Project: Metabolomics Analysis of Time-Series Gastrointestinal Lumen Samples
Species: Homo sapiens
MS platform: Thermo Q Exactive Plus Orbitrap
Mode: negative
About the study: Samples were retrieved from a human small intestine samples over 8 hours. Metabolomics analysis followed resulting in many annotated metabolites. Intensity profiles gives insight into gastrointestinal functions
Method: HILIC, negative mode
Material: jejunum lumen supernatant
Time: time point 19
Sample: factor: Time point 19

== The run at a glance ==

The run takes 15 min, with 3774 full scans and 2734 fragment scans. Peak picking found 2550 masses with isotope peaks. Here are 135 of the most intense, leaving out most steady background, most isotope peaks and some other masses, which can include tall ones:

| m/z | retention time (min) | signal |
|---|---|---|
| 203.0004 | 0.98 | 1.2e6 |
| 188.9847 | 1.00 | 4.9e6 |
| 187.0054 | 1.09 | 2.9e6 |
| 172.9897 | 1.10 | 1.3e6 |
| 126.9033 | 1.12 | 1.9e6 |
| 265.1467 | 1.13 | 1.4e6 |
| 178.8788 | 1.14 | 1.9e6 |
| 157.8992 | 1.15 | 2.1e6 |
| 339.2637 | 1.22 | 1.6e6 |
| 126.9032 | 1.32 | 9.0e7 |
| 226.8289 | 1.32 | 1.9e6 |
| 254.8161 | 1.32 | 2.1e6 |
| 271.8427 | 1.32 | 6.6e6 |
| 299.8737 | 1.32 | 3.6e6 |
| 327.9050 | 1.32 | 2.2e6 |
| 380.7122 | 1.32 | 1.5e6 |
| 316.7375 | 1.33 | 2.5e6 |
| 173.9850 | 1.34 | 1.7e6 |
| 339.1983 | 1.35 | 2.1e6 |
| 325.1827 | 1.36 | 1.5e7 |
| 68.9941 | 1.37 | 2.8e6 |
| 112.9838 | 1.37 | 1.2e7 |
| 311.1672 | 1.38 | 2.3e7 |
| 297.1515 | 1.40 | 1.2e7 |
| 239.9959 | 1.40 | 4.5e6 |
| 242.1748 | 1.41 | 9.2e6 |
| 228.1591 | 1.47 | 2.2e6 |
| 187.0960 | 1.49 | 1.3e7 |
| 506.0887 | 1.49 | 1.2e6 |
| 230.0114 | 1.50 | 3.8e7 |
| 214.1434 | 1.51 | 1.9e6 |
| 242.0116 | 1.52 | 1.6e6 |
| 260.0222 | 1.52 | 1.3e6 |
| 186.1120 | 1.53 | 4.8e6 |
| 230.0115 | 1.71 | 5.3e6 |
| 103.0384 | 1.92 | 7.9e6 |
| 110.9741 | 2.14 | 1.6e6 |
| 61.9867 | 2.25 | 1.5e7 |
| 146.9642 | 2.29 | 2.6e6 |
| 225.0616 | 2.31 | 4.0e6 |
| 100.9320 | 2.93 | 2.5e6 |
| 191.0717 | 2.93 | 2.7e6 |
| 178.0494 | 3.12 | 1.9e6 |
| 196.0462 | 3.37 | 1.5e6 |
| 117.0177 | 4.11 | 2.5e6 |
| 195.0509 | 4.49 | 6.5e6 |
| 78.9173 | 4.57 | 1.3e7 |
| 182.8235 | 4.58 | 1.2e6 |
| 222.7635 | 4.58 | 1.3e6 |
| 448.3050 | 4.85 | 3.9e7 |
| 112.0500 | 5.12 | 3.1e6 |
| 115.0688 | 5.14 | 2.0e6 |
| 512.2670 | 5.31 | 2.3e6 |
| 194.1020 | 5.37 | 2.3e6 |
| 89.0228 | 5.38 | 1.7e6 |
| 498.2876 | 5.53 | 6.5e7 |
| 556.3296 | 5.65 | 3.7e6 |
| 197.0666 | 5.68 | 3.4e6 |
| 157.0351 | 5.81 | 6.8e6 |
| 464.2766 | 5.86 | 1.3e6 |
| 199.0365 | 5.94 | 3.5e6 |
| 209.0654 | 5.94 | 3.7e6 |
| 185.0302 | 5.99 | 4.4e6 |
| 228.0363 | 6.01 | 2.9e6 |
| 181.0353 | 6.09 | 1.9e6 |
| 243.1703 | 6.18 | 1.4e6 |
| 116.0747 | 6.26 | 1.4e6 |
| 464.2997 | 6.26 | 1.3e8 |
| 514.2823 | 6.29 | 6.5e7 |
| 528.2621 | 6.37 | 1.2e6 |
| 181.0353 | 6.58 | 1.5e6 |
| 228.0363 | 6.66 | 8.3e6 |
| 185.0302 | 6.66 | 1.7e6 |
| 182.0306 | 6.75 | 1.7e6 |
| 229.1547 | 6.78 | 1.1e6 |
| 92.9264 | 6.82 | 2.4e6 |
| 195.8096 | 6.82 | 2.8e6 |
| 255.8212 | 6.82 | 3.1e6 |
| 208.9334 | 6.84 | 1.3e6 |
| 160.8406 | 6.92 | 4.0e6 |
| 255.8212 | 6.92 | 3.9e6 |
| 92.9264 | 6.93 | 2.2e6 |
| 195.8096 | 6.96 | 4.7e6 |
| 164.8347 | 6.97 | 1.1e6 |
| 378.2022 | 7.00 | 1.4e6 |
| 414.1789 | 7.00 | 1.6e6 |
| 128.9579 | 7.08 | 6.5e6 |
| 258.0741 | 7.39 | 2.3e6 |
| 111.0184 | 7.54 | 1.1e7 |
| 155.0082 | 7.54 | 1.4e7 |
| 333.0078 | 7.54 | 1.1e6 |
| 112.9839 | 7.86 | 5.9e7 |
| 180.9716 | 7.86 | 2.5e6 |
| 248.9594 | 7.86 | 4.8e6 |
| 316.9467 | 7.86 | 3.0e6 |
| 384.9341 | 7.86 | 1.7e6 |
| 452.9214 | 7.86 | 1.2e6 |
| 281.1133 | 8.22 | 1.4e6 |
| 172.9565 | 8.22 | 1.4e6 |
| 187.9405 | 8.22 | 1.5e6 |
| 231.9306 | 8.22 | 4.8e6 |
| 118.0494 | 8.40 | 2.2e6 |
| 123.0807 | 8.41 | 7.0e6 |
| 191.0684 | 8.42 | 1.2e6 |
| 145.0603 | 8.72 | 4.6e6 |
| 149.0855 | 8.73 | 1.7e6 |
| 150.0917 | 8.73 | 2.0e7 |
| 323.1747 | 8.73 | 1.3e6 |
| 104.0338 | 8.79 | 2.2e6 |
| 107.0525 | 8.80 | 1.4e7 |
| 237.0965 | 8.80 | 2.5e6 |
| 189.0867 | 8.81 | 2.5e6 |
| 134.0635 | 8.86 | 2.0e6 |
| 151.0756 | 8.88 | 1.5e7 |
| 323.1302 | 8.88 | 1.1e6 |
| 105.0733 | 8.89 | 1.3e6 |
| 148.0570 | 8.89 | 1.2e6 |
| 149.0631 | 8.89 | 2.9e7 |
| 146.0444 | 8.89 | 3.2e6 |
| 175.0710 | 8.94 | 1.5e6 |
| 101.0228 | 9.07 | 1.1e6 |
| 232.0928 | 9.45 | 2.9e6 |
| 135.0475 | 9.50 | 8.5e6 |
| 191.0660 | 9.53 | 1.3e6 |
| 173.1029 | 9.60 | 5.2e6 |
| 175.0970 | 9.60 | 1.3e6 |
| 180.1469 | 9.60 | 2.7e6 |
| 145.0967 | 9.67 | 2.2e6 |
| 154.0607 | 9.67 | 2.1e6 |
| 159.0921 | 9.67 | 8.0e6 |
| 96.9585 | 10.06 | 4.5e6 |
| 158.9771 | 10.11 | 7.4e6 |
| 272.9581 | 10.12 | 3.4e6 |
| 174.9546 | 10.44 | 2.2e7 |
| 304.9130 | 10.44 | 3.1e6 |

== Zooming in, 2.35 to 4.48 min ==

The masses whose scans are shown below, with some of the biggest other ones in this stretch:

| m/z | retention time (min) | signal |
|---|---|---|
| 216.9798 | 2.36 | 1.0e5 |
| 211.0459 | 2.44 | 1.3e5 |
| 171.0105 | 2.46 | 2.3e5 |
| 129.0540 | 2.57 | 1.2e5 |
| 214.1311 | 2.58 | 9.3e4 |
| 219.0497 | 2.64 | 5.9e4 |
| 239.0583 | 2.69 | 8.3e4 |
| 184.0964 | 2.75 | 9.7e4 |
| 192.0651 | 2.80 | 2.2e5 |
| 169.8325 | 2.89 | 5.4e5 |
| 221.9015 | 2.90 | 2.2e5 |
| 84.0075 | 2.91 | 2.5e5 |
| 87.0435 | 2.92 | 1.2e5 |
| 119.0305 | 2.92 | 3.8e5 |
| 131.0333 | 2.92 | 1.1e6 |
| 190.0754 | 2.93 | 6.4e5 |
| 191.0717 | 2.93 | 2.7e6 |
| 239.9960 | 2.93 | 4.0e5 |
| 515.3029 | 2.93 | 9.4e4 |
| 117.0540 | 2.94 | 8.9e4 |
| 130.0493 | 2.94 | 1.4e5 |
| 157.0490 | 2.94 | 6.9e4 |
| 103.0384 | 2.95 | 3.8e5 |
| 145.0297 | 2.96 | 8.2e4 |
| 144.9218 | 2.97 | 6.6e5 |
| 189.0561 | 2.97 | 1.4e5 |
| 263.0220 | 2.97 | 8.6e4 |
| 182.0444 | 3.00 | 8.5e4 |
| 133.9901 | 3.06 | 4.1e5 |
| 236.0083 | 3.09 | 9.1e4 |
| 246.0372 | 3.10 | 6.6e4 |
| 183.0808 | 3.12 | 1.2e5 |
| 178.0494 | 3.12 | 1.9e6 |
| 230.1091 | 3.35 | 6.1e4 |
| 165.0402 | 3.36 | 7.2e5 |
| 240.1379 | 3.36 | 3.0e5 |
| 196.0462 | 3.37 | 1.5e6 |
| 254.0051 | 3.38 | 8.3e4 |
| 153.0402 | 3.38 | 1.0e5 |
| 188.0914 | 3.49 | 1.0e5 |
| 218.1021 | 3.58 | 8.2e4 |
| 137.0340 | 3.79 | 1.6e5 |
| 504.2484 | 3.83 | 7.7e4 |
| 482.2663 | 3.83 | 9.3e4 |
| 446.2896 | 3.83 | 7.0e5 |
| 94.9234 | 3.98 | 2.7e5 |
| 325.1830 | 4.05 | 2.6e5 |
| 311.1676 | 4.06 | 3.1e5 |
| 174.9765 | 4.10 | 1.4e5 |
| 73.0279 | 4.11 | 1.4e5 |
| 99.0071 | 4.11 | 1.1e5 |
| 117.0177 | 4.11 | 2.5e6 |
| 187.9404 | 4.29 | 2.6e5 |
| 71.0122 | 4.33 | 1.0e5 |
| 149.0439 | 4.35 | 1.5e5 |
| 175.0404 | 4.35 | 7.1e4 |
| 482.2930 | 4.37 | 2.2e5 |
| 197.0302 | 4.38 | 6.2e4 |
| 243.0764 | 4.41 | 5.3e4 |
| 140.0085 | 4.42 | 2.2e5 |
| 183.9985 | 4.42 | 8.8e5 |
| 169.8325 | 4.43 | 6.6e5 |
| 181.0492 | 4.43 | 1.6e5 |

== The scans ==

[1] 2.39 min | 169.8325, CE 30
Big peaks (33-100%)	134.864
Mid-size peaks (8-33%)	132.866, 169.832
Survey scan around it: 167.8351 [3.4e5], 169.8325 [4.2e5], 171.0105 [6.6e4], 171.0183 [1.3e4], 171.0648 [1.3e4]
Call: Likely inorganic or metal-containing ion. This scan alone may not settle the call. Confidence 0.78.

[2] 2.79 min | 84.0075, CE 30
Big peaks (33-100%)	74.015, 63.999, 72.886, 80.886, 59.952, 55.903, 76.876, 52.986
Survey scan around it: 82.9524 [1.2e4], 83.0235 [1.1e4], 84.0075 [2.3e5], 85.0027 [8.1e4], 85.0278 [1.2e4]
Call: Likely inorganic or metal-containing ion. Confidence 0.65.

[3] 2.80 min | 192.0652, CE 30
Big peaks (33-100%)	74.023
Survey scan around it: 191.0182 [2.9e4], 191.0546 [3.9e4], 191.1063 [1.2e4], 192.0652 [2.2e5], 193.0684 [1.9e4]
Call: Ion C10H10NO3-, likely [M-H]- of C10H11NO3; structure open. This scan alone may not settle the call. Confidence 0.71.
Structure candidates for C10H11NO3 [M-H]-, most likely first:
- Phenylacetylglycine, O=C(O)CNC(=O)Cc1ccccc1 25%
- none of these 75%
Assigned peaks:
- 74.023 C2H4NO2-

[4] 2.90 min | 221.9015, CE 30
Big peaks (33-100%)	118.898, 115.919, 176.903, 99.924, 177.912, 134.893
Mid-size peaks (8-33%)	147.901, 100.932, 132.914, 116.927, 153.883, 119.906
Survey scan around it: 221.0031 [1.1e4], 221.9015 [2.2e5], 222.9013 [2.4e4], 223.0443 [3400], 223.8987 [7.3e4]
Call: Likely inorganic or metal-containing ion. Confidence 0.80.

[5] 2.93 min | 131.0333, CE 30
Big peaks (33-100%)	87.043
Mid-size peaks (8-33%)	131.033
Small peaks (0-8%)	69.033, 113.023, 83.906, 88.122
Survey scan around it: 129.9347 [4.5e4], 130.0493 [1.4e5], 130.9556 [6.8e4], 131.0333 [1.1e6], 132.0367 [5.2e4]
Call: Tentatively Glutaric acid, O=C(O)CCCC(=O)O (C5H8O4, [M-H]-). Confidence 0.64.
Structure candidates for C5H8O4 [M-H]-, most likely first:
- Glutaric acid, O=C(O)CCCC(=O)O 64%
- Methylsuccinic acid, CC(CC(=O)O)C(=O)O 4%
- 2-hydroxy-2-methyl-3-oxobutanoic acid, CC(=O)C(C)(O)C(=O)O 3%
- none of these 29%
Assigned peaks:
- 131.033 precursor
- 113.023 C5H5O3-
- 87.043 C4H7O2-
- 69.033 C4H5O-

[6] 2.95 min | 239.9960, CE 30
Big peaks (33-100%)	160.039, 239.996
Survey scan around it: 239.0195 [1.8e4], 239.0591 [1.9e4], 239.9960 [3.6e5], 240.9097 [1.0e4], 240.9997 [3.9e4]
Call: Ion C9H6NO5S-, likely [M-H]- of C9H7NO5S; structure open. This scan alone may not settle the call. Confidence 0.84.
Structure candidates for C9H7NO5S [M-H]-, most likely first:
- (2-oxo-1H-quinolin-8-yl) hydrogen sulfate, O=c1ccc2cccc(OS(=O)(=O)O)c2[nH]1 5%
- (8-hydroxyquinolin-5-yl) hydrogen sulfate, O=S(=O)(O)Oc1ccc(O)c2ncccc12 3%
- O=S(=O)(O)Oc1cncc2cccc(O)c12 (in silico) 3%
- none of these 89%
Assigned peaks:
- 239.996 precursor
- 160.039 C9H6NO2-

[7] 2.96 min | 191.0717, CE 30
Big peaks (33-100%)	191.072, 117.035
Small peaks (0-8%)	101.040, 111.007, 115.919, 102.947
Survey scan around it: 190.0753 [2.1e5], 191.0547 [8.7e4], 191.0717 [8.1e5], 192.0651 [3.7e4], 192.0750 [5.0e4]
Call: Candidate ion formulas, none certain: C11H11O3-, score 0.38.

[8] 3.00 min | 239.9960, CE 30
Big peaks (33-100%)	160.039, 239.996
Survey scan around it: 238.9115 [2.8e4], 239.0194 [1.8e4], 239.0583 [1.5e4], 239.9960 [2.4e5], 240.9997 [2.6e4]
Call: Ion C9H6NO5S-, likely [M-H]- of C9H7NO5S; structure open. Confidence 0.91.
Structure candidates for C9H7NO5S [M-H]-, most likely first:
- (2-oxo-1H-quinolin-8-yl) hydrogen sulfate, O=c1ccc2cccc(OS(=O)(=O)O)c2[nH]1 11%
- (8-hydroxyquinolin-5-yl) hydrogen sulfate, O=S(=O)(O)Oc1ccc(O)c2ncccc12 3%
- none of these 86%
Assigned peaks:
- 239.996 precursor
- 160.039 C9H6NO2-

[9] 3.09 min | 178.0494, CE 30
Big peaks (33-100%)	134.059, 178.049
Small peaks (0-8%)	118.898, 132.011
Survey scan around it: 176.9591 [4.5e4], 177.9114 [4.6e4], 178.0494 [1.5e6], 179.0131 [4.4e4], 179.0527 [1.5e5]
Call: Ion C9H8NO3-, likely [M-H]- of C9H9NO3; structure open. Confidence 0.90.
Structure candidates for C9H9NO3 [M-H]-, most likely first:
- 4-Acetamidobenzoic acid, CC(=O)Nc1ccc(C(=O)O)cc1 14%
- Hippuric acid, O=C(O)CNC(=O)c1ccccc1 6%
- none of these 80%
Assigned peaks:
- 178.049 precursor
- 134.059 C8H8NO-

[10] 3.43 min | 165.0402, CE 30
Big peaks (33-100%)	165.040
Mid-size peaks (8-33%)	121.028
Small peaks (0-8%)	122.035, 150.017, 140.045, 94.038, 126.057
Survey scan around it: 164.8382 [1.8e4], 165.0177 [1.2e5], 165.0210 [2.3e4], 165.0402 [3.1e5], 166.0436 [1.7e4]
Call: Ion C6H5N4O2-, likely [M-H]- of C6H6N4O2; structure open. Confidence 0.90.
Structure candidates for C6H6N4O2 [M-H]-, most likely first:
- 7-methylxanthine, Cn1cnc2nc(O)nc(O)c21 27%
- 3-Methylxanthine, Cn1c(=O)[nH]c(=O)c2[nH]cnc21 4%
- none of these 69%
Assigned peaks:
- 165.040 precursor
- 122.035 C5H4N3O-
- 94.038 C4H4N3-

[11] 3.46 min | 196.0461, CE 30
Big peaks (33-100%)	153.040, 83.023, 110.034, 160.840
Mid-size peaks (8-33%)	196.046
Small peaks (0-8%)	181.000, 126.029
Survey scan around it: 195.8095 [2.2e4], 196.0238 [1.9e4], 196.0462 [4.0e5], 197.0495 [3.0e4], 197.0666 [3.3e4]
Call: Ion C6H6N5O3-; neutral C6H7N5O3, RDBE 6; structure open.
Assigned peaks:
- 196.046 precursor
- 153.040 C5H5N4O2-
- 126.029 C4H4N3O2-
- 110.034 C4H4N3O-
- 83.023 C3H3N2O-

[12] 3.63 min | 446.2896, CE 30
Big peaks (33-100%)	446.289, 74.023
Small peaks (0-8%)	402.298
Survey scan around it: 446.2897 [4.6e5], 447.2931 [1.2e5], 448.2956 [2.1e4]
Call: Ion C26H40NO5-, likely [M-H]- of C26H41NO5; structure open. Confidence 0.90. Class: Steroids and steroid derivatives.
Assigned peaks:
- 446.289 precursor
- 402.298 C25H40NO3-
- 74.023 C2H4NO2-

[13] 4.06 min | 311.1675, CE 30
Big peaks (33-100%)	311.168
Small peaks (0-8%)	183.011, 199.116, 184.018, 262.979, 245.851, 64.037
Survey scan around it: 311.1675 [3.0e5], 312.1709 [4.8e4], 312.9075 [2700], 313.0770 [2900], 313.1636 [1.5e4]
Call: Best ion formula, uncertain: C17H27O3S-. Confidence 0.59.
Structure candidates for C17H28O3S [M-H]-, most likely first:
- C11-LAS, CCCCCCC(CCCC)c1ccc(S(=O)(=O)O)cc1 17%
- 4-undecan-3-ylbenzenesulfonic acid, CCCCCCCCC(CC)c1ccc(S(=O)(=O)O)cc1 11%
- 4-undecylbenzenesulfonic acid, CCCCCCCCCCCc1ccc(S(=O)(=O)O)cc1 7%
- none of these 65%
Assigned peaks:
- 311.168 precursor
- 199.116 C11H19OS-
- 183.011 C8H7O3S-

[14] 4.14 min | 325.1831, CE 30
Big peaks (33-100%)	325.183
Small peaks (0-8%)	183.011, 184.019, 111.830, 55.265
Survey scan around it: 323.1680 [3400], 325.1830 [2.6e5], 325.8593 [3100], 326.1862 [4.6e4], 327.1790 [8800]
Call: Tentatively 4-dodecan-2-ylbenzenesulfonic acid, CCCCCCCCCCC(C)c1ccc(S(=O)(=O)O)cc1 or a related isomer (C18H30O3S, [M-H]-). Confidence 0.52. Class: Benzene and substituted derivatives.
Structure candidates for C18H30O3S [M-H]-, most likely first:
- 4-dodecan-2-ylbenzenesulfonic acid, CCCCCCCCCCC(C)c1ccc(S(=O)(=O)O)cc1 38%
- 4-dodecan-3-ylbenzenesulfonic acid, CCCCCCCCCC(CC)c1ccc(S(=O)(=O)O)cc1 10%
- none of these 52%
Assigned peaks:
- 325.183 precursor
- 183.011 C8H7O3S-

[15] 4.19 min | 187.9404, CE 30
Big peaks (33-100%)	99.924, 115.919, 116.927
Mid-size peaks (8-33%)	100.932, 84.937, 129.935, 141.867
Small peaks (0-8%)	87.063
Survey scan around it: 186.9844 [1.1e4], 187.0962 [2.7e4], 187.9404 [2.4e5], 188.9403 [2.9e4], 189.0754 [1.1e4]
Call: Likely inorganic or metal-containing ion. Confidence 0.80.

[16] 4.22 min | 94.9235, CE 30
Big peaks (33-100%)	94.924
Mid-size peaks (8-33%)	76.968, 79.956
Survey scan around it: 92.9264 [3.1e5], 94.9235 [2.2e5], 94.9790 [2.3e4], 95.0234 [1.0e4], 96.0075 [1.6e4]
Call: Likely inorganic or metal-containing ion. This scan alone may not settle the call. Confidence 0.78.

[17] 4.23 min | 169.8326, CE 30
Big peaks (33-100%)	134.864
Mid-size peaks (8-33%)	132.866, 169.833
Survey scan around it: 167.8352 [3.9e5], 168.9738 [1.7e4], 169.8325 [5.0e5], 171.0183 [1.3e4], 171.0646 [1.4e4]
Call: Likely inorganic or metal-containing ion. This scan alone may not settle the call. Confidence 0.78.

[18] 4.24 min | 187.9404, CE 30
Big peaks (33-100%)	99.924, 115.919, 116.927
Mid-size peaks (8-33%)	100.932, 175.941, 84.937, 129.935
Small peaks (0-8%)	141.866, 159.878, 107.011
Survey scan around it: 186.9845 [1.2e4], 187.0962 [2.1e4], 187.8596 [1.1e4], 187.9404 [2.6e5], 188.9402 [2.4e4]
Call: Likely inorganic or metal-containing ion. Confidence 0.80.

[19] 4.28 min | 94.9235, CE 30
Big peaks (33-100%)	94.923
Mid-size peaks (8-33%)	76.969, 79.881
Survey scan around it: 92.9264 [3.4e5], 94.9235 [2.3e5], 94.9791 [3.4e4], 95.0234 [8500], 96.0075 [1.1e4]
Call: Likely inorganic or metal-containing ion. Confidence 0.80.

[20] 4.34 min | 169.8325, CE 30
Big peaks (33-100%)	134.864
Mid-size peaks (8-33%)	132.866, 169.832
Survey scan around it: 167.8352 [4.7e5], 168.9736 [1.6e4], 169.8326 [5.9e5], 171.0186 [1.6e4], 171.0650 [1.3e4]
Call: Likely inorganic or metal-containing ion. This scan alone may not settle the call. Confidence 0.78.

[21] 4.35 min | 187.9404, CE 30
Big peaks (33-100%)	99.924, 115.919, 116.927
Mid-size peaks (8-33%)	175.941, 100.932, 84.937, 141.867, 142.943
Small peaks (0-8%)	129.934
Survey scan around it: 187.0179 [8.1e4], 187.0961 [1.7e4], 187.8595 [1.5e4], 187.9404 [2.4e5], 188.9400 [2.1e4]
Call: Likely inorganic or metal-containing ion. Confidence 0.80.

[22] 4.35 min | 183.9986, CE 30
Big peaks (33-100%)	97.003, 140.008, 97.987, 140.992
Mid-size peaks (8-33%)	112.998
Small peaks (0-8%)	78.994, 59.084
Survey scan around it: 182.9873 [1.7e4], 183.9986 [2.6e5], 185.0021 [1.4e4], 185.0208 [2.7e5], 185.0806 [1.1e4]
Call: Ion C5H2N3O5-, likely [M-H]- of C5H3N3O5; structure open. Confidence 0.98.
Structure candidates for C5H3N3O5 [M-H]-, most likely first:
- O=C=NC1(O)C(=O)NC(=O)NC1=O (in silico) 7%
- O=C1NC(=O)C2(N1)OC(=O)NC2=O (in silico) 3%
- none of these 90%
Assigned peaks:
- 140.992 C4HN2O4-
- 140.008 C4H2N3O3-
- 112.998 C3HN2O3-
- 97.987 C3NO3-
- 97.003 C3HN2O2-

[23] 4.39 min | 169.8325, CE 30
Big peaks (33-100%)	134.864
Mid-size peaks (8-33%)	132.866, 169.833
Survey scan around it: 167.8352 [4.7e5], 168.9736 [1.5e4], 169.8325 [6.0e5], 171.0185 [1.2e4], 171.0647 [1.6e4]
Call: Likely inorganic or metal-containing ion. This scan alone may not settle the call. Confidence 0.78.

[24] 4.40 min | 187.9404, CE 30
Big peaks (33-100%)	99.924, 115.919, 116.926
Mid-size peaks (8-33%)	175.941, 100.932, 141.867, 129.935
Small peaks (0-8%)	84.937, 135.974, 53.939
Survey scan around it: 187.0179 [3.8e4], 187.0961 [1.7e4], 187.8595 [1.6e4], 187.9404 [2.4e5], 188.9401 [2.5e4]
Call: Likely inorganic or metal-containing ion. Confidence 0.80.

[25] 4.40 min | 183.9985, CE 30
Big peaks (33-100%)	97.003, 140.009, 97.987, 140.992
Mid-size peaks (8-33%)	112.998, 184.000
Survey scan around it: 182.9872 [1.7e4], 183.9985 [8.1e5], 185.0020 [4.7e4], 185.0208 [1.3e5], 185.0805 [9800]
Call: Ion C5H2N3O5-, likely [M-H]- of C5H3N3O5; structure open. Confidence 0.98.
Structure candidates for C5H3N3O5 [M-H]-, most likely first:
- O=C=NC1(O)C(=O)NC(=O)NC1=O (in silico) 7%
- O=C1NC(=O)C2(N1)OC(=O)NC2=O (in silico) 3%
- none of these 90%
Assigned peaks:
- 140.992 C4HN2O4-
- 140.009 C4H2N3O3-
- 112.998 C3HN2O3-
- 97.987 C3NO3-
- 97.003 C3HN2O2-

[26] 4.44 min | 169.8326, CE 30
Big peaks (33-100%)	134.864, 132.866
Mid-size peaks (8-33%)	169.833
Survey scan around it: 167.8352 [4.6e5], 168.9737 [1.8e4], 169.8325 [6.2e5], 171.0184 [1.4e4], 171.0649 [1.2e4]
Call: Likely inorganic or metal-containing ion. This scan alone may not settle the call. Confidence 0.78.

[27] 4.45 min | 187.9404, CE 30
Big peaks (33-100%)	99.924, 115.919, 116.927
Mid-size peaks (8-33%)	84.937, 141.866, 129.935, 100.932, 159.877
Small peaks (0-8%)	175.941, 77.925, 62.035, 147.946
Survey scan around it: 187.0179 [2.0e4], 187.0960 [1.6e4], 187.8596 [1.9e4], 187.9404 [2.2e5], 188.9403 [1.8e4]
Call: Likely inorganic or metal-containing ion. Confidence 0.80.

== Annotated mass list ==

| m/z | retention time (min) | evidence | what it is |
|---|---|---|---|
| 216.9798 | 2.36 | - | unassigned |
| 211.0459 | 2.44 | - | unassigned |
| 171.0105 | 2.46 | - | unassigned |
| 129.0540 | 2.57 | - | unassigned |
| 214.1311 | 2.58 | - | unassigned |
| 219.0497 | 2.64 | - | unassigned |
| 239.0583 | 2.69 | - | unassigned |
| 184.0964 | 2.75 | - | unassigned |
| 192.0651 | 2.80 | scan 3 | probably C10H11NO3 [M-H]- |
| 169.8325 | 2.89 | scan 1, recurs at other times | probably an inorganic or metal-containing ion (perhaps background, or a peak's tail) |
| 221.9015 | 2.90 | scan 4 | probably an inorganic or metal-containing ion |
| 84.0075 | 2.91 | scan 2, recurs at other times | probably an inorganic or metal-containing ion (perhaps background, or a peak's tail) |
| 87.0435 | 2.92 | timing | probably an in-source fragment of the molecule that gives 131.0333 (tentatively Glutaric acid) |
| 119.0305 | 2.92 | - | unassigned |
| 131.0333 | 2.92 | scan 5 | tentatively Glutaric acid, C5H8O4 [M-H]- |
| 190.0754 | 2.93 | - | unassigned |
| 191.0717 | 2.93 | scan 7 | unassigned |
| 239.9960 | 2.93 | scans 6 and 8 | probably C9H7NO5S [M-H]- |
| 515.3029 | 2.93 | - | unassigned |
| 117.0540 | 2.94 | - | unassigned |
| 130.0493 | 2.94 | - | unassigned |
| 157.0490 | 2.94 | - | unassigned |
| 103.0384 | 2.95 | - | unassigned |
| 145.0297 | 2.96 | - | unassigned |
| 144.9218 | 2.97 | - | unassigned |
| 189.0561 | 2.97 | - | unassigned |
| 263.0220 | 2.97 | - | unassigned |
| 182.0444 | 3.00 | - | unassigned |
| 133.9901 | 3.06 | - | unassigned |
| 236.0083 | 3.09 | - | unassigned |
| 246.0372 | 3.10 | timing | probably [M-H+HCOONa]- of the molecule that gives 178.0494 (C9H9NO3) |
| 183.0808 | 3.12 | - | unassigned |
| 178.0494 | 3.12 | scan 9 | probably C9H9NO3 [M-H]- |
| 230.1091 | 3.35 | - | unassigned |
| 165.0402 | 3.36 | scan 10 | probably C6H6N4O2 [M-H]- |
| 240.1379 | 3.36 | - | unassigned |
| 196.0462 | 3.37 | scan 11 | C6H6N5O3- |
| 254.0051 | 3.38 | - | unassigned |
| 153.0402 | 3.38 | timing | probably an in-source fragment of the molecule that gives 196.0462 (C6H6N5O3-) |
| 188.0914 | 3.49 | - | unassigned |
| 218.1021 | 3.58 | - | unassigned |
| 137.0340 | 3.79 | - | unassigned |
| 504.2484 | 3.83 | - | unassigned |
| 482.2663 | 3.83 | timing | probably [M+Cl]- of the molecule that gives 446.2896 (C26H41NO5) |
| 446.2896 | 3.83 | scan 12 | probably C26H41NO5 [M-H]- |
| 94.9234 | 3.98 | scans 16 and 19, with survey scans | probably an isotope peak of 92.9264 |
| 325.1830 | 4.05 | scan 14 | tentatively 4-dodecan-2-ylbenzenesulfonic acid or an isomer, C18H30O3S [M-H]-, usually a lab contaminant |
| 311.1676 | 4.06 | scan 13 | tentatively C17H27O3S- |
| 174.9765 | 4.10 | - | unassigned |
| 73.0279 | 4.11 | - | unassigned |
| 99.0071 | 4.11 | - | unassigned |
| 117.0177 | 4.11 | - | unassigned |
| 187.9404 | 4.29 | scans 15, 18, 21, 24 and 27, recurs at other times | probably an inorganic or metal-containing ion (perhaps background, or a peak's tail) |
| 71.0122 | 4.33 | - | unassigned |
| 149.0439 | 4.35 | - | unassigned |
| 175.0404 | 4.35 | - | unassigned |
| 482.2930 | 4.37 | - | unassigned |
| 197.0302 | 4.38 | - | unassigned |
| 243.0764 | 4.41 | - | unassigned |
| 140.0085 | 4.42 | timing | probably an in-source fragment of the molecule that gives 183.9985 (C5H3N3O5) |
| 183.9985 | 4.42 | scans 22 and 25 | probably C5H3N3O5 [M-H]- |
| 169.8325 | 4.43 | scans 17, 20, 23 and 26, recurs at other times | probably an inorganic or metal-containing ion (perhaps background, or a peak's tail) |
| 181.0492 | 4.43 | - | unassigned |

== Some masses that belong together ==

- At 2.92 min, 2 masses probably come from one molecule, tentatively Glutaric acid (C5H8O4): 131.0333 [M-H]- and 87.0435 fragment.
- At 3.12 min, 2 masses probably come from one molecule, C9H9NO3: 178.0494 [M-H]- and 246.0372 [M-H+HCOONa]-.
- At 3.83 min, 2 masses probably come from one molecule, C26H41NO5: 446.2896 [M-H]- and 482.2663 [M+Cl]-.
- At 4.42 min, 2 masses probably come from one molecule, C5H3N3O5: 183.9985 [M-H]- and 140.0085 fragment.